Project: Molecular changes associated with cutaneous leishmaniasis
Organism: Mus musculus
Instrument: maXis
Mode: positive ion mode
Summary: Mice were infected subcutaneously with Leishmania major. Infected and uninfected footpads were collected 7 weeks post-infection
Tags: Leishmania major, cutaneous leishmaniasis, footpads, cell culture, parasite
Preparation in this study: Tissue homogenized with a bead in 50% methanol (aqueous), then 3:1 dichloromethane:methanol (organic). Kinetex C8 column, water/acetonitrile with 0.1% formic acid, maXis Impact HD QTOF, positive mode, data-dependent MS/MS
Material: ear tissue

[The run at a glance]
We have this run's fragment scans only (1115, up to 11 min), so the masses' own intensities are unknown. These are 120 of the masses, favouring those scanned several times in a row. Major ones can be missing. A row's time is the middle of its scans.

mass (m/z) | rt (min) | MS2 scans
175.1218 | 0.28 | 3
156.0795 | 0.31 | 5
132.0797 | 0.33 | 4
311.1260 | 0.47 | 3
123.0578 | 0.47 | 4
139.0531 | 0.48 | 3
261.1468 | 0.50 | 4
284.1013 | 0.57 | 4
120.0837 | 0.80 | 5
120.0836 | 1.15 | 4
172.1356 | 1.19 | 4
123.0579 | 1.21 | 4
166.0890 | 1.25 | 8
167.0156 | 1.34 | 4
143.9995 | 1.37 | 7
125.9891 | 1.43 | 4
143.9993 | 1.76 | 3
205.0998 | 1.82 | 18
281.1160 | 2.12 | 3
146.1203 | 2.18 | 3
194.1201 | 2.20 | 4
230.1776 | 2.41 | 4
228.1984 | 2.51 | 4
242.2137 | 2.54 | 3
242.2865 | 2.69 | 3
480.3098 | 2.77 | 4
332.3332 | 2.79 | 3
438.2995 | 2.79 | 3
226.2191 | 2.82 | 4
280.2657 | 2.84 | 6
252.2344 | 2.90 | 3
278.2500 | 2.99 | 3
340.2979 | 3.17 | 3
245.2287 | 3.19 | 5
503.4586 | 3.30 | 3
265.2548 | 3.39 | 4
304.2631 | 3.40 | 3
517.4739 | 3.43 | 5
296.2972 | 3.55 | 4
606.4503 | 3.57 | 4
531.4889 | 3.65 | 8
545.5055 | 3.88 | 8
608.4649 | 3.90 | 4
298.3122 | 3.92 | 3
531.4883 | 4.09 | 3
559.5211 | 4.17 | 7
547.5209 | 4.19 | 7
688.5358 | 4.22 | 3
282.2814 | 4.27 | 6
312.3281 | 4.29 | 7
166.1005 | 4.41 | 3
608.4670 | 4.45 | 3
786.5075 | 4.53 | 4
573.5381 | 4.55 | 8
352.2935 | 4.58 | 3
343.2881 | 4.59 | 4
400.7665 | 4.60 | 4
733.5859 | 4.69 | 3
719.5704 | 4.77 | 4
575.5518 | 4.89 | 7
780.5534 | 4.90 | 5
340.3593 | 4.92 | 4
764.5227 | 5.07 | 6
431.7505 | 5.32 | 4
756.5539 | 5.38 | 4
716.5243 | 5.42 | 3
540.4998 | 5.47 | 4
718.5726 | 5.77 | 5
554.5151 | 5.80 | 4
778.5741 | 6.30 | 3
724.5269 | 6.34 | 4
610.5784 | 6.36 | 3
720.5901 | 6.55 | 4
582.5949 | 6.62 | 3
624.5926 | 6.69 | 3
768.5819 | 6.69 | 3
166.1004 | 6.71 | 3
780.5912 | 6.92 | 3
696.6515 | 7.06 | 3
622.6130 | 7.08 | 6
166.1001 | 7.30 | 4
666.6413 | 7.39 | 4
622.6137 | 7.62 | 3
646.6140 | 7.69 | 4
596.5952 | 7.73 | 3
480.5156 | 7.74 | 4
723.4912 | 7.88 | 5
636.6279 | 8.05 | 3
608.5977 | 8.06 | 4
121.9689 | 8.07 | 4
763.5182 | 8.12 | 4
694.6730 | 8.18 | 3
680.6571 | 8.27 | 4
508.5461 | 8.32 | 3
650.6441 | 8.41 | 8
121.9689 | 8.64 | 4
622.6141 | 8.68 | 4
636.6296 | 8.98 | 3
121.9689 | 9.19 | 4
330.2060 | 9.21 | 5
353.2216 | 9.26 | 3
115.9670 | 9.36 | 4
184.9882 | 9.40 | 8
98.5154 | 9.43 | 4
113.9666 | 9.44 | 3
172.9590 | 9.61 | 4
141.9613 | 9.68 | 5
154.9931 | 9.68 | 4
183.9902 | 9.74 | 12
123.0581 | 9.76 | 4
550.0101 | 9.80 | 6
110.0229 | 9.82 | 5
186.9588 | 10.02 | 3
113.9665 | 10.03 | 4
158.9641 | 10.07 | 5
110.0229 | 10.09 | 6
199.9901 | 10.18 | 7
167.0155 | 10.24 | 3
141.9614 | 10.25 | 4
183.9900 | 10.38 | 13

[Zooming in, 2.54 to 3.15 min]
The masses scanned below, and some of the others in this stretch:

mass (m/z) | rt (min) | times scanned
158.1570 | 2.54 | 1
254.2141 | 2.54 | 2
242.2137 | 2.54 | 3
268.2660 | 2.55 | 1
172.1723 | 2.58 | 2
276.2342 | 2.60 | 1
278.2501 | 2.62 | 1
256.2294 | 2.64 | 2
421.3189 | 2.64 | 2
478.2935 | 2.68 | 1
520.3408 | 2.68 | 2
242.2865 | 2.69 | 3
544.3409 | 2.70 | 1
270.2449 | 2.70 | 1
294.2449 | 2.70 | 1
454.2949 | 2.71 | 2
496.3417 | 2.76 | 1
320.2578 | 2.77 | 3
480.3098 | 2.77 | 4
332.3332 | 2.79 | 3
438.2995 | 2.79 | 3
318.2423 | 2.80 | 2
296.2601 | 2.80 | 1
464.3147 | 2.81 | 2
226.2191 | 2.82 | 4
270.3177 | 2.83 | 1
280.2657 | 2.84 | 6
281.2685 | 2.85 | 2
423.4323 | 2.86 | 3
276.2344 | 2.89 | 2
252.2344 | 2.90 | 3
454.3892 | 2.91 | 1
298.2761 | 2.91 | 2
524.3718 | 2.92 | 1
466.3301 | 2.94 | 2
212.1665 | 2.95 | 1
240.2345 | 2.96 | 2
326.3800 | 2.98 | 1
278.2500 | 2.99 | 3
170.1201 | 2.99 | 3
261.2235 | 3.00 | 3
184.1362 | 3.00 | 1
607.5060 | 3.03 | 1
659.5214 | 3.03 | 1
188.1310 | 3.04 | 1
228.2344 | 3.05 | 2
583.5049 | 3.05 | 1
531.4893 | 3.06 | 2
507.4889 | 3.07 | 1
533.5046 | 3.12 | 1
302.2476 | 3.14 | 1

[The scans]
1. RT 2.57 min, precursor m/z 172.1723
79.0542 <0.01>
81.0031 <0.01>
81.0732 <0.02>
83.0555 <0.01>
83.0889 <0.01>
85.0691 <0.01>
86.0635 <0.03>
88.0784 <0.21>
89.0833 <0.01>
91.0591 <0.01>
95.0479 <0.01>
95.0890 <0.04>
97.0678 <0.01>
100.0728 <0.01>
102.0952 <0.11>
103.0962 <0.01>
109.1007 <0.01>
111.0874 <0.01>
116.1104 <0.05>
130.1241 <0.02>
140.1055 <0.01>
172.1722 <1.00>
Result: Losses from the precursor: C4H8 to 116.1104.

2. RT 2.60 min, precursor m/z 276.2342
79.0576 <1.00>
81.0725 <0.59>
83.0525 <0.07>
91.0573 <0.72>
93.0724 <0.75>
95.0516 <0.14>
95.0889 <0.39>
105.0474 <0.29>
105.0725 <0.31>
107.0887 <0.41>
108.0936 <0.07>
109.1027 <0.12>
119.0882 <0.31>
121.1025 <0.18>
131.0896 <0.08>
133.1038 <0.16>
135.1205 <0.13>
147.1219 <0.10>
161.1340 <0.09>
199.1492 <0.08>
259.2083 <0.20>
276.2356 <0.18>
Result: Ion formula probably C18H30NO+. The call may need more than this one scan. Some main peaks are unassigned, so the spectrum may be mixed.

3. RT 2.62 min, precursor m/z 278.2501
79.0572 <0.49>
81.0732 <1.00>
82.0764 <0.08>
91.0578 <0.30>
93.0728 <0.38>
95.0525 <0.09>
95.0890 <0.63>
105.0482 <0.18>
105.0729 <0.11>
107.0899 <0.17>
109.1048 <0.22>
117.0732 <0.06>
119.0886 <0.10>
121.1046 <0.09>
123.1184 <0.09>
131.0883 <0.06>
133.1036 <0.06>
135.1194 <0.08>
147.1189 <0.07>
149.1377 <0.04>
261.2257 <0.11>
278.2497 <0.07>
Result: The ion is C18H32NO+. Some main peaks are unassigned, so the spectrum may be mixed.

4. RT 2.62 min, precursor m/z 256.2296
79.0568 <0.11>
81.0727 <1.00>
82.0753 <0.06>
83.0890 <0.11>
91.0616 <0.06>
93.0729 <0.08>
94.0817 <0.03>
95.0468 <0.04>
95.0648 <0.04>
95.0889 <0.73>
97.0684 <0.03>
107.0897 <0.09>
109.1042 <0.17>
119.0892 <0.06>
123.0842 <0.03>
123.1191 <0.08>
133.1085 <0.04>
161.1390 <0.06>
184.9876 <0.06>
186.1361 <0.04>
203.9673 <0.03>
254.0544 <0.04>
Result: Ion formula probably C15H30NO2+. This scan alone may not settle the call. Some main peaks are unassigned, so the spectrum may be mixed.

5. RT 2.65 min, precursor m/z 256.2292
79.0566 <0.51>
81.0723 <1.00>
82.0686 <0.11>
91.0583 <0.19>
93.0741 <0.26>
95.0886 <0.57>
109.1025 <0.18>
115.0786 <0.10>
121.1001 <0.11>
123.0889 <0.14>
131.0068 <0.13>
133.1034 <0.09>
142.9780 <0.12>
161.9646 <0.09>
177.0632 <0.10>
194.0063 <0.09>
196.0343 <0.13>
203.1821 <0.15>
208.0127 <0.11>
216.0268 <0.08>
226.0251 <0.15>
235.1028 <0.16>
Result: Ion formula probably C15H30NO2+. This scan alone may not settle the call. Some main peaks are unassigned, so the spectrum may be mixed.

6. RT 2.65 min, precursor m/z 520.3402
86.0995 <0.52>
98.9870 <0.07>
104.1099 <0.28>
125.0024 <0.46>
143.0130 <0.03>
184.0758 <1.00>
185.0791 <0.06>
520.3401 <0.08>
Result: Likely formula C26H50NO7P ([M+H]+, ion C26H51NO7P+). Estimated probability 0.93.
Annotated peaks: 520.3401 = C26H51NO7P+ precursor | 184.0758 = C12H10NO+

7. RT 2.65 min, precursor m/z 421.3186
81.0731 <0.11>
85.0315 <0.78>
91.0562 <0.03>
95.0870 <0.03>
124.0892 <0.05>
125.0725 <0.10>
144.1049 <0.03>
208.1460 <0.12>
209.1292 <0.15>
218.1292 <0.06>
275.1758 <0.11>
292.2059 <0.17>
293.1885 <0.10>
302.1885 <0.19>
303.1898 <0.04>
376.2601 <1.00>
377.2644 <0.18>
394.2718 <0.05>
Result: Losses from the precursor: C2H7N to 376.2601.

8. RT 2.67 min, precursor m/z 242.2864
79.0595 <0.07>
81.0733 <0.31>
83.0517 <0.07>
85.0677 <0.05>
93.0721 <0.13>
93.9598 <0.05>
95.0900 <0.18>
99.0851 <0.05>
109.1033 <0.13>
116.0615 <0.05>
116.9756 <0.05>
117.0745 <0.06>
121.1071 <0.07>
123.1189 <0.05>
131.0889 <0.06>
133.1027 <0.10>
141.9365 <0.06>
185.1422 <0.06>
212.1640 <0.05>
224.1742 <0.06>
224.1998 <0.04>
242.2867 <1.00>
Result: Ion formula probably C16H36N+. This scan alone may not settle the call.

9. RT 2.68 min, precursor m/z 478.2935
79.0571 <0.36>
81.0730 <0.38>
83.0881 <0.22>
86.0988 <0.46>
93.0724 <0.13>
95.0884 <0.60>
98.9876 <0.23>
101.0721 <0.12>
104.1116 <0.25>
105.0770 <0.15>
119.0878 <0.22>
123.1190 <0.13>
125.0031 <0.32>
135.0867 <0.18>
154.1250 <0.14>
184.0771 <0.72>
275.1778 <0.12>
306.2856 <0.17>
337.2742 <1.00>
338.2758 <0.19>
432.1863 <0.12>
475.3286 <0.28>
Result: Ion formula probably C23H45NO7P+.

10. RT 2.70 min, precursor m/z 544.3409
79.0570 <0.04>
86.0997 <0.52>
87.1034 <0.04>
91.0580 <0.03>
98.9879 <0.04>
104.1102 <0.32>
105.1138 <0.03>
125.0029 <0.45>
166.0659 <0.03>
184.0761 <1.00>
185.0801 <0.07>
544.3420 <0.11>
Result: A weak lead: LPC 20:4, C28H50NO7P, [M+H]+. Estimated probability 0.61.
Annotated peaks: 544.3420 = C28H51NO7P+ precursor | 184.0761 = C12H10NO+

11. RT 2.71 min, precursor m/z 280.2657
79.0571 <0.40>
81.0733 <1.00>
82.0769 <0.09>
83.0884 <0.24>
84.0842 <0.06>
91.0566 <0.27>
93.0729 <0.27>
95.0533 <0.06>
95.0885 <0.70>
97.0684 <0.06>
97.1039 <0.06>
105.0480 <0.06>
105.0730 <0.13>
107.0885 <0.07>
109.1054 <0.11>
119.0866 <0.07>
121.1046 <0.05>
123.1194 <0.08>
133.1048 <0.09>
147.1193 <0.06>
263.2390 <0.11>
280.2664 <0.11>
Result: Ion formula probably C18H34NO+. This scan alone may not settle the call. Some main peaks are unassigned, so the spectrum may be mixed.

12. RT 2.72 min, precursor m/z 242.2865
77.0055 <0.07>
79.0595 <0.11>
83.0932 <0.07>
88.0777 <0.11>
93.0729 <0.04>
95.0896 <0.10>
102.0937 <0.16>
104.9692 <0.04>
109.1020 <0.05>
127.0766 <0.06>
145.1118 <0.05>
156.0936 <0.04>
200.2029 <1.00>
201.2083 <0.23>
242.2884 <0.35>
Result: Ion formula probably C16H36N+. This scan alone may not settle the call. Some main peaks are unassigned, so the spectrum may be mixed.

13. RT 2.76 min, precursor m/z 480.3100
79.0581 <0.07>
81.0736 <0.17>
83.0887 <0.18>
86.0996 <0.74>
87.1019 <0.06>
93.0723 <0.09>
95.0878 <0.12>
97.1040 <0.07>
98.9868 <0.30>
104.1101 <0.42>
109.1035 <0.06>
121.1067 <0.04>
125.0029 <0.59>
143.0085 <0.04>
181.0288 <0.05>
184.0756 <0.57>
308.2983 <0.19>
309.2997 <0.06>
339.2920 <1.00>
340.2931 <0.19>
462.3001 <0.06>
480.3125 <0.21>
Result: The ion is C23H47NO7P+. This scan alone may not settle the call. Estimated probability 0.96.
Annotated peaks: 480.3125 = C23H47NO7P+ precursor | 462.3001 = C23H45NO6P+ loss of H2O | 339.2920 = C21H39O3+ | 184.0756 = C12H10NO+

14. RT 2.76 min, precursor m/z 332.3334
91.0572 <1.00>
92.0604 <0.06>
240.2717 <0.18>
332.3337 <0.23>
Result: Ion formula probably C23H42N+. This scan alone may not settle the call. Some main peaks are unassigned, so the spectrum may be mixed.

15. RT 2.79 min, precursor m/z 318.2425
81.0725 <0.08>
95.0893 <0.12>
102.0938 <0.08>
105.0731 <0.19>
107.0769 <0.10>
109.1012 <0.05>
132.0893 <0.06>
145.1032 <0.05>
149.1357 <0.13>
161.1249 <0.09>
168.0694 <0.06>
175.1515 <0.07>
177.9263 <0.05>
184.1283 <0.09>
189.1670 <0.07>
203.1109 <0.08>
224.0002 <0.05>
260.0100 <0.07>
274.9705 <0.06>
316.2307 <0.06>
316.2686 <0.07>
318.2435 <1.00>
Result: Ion formula probably C20H32NO2+.

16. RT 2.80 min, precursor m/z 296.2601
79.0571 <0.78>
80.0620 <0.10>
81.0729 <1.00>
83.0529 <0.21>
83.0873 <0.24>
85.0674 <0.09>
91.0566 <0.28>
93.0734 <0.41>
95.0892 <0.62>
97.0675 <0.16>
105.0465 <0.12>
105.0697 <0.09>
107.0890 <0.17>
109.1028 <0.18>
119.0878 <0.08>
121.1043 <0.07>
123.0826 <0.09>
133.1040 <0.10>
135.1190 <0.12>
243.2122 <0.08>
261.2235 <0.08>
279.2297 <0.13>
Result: Ion formula probably C18H34NO2+. This scan alone may not settle the call. Some main peaks are unassigned, so the spectrum may be mixed.

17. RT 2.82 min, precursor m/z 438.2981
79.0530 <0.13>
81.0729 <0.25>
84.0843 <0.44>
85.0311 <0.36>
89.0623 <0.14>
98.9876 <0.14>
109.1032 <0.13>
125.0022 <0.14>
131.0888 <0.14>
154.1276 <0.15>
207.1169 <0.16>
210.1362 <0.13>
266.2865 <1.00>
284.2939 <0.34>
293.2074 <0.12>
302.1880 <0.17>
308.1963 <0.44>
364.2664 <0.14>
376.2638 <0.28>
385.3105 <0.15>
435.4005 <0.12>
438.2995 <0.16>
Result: Ion formula probably C21H45NO6P+.

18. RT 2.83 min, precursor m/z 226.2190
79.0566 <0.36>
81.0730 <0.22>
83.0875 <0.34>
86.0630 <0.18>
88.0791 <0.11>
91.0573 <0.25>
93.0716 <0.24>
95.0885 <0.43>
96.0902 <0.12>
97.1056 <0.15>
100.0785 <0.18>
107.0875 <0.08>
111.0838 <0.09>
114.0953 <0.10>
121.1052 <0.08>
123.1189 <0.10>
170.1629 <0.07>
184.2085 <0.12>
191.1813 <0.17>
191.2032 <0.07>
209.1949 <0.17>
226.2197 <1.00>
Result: Losses from the precursor: H2O + NH3 to 191.1813, C2H2O to 184.2085.

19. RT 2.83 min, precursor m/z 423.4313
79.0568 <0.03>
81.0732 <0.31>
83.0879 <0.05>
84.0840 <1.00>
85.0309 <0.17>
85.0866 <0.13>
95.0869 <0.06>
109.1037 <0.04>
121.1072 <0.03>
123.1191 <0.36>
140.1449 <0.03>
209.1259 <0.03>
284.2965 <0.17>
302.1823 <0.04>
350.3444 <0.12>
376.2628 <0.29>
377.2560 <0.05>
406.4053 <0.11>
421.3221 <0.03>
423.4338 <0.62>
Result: Ion formula probably C27H55N2O+. This scan alone may not settle the call. Some main peaks are unassigned, so the spectrum may be mixed.

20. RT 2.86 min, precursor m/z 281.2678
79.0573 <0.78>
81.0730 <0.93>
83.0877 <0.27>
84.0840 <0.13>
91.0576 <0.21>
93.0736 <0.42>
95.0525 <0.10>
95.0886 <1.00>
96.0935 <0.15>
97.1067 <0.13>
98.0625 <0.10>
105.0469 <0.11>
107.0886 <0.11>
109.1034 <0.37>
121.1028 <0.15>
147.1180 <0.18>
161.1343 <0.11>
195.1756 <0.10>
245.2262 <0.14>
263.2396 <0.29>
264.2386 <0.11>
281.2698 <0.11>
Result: Ion formula probably C18H34NO+. The selected precursor is its M+1 isotope peak.

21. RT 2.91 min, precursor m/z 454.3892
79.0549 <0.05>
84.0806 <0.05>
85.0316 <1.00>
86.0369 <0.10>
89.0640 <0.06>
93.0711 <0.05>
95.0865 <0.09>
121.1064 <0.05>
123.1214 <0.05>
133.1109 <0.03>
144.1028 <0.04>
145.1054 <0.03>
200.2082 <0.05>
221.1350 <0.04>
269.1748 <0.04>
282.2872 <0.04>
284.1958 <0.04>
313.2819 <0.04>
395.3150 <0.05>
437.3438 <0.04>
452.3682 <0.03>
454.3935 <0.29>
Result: The ion is C27H52NO4+. Some main peaks are unassigned, so the spectrum may be mixed.

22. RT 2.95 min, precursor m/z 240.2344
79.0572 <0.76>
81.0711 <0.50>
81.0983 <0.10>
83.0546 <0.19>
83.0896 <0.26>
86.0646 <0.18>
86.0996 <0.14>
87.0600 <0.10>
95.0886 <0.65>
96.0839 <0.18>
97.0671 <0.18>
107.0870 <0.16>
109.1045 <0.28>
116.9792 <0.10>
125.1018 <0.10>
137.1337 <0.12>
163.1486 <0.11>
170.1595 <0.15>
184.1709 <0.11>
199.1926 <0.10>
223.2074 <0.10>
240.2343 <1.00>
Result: Losses from the precursor: NH3 to 223.2074, C4H8 to 184.1709.

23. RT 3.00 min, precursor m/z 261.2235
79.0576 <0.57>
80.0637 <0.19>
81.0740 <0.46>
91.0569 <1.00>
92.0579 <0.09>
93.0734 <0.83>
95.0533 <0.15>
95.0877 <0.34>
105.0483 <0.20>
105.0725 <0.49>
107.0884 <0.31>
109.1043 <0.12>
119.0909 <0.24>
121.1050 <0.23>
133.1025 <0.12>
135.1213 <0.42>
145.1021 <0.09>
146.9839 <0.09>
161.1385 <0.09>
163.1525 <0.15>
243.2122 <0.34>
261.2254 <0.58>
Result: Losses from the precursor: H2O to 243.2122.

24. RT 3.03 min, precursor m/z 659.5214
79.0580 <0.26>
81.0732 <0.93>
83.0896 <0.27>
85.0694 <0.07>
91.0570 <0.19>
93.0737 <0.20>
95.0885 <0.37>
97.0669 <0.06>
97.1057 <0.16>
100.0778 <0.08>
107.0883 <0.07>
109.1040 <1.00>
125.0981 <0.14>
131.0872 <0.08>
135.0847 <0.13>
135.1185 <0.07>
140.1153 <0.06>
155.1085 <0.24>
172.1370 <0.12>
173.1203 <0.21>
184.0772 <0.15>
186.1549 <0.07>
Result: Not annotated.

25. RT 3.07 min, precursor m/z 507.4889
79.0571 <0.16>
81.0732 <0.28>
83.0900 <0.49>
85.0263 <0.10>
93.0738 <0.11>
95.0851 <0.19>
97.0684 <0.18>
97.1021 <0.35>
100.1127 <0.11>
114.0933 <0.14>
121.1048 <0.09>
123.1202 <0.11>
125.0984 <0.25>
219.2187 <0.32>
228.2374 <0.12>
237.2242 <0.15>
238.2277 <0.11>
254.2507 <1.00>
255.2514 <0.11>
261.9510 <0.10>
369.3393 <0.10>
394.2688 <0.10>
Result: Ion formula probably C32H63N2O2+. This ion alone may not settle the call. Some main peaks are unassigned, so the spectrum may be mixed.

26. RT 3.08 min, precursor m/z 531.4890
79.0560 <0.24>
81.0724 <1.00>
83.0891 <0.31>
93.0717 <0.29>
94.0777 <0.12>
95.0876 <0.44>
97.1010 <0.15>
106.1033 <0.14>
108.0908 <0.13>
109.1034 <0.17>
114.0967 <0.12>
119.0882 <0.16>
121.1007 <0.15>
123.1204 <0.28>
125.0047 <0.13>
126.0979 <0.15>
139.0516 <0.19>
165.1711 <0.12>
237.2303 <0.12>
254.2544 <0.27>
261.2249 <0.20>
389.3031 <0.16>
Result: Unknown.

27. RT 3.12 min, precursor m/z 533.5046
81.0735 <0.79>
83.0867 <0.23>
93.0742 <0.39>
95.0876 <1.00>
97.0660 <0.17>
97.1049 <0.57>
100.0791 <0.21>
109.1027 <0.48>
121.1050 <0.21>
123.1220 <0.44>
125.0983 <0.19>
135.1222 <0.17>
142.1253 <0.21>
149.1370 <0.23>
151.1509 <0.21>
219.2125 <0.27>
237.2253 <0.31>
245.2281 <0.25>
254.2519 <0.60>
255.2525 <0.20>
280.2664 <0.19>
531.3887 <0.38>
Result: No confident match or formula.

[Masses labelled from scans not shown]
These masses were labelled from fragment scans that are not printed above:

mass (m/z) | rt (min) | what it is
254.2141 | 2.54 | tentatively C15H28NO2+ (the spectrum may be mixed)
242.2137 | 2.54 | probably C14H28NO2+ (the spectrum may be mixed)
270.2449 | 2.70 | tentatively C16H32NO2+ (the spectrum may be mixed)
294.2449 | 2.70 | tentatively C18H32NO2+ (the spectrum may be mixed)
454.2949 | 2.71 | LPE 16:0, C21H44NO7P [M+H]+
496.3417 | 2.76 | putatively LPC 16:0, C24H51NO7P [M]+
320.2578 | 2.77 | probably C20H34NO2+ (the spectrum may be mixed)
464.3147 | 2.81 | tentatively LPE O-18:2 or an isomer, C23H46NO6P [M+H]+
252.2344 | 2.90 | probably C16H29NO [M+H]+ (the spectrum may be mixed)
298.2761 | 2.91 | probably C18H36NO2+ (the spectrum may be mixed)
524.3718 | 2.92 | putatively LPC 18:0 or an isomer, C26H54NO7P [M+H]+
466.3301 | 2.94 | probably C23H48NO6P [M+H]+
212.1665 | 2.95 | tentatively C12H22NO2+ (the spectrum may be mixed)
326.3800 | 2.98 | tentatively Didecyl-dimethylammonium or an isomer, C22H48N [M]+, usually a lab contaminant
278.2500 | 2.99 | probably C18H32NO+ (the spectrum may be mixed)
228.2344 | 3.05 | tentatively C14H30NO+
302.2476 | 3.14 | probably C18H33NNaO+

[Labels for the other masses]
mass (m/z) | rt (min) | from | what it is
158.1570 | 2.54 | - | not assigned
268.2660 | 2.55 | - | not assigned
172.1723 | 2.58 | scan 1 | not assigned
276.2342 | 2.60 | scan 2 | tentatively C18H30NO+ (the spectrum may be mixed)
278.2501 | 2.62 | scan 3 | probably C18H32NO+ (the spectrum may be mixed)
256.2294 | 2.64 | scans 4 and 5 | tentatively C15H30NO2+ (the spectrum may be mixed)
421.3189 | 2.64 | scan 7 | not assigned
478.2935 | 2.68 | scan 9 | tentatively C23H45NO7P+
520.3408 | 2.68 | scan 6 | probably C26H50NO7P [M+H]+
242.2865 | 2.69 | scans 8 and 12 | tentatively C16H36N+
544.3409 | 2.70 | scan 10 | tentatively LPC 20:4, C28H50NO7P [M+H]+
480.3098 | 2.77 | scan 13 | probably C23H47NO7P+
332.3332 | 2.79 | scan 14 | tentatively C23H42N+ (the spectrum may be mixed)
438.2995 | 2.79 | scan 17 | tentatively C21H45NO6P+
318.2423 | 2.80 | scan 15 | tentatively C20H32NO2+
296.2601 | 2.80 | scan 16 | tentatively C18H34NO2+ (the spectrum may be mixed)
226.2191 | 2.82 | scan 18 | not assigned
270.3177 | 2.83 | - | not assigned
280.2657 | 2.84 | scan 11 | tentatively C18H34NO+ (the spectrum may be mixed)
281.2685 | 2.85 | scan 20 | perhaps an isotope peak of C18H34NO+
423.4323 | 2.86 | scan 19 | tentatively C27H55N2O+ (the spectrum may be mixed)
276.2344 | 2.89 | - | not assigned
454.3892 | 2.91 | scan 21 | probably C27H52NO4+ (the spectrum may be mixed)
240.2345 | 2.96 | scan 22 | not assigned
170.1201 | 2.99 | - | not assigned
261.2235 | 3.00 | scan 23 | not assigned
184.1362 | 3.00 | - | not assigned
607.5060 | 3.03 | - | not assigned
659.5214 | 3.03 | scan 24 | not assigned
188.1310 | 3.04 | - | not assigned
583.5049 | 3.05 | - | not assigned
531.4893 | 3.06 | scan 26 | not assigned
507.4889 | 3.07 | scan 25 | tentatively C32H63N2O2+ (the spectrum may be mixed)
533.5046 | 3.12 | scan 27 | not assigned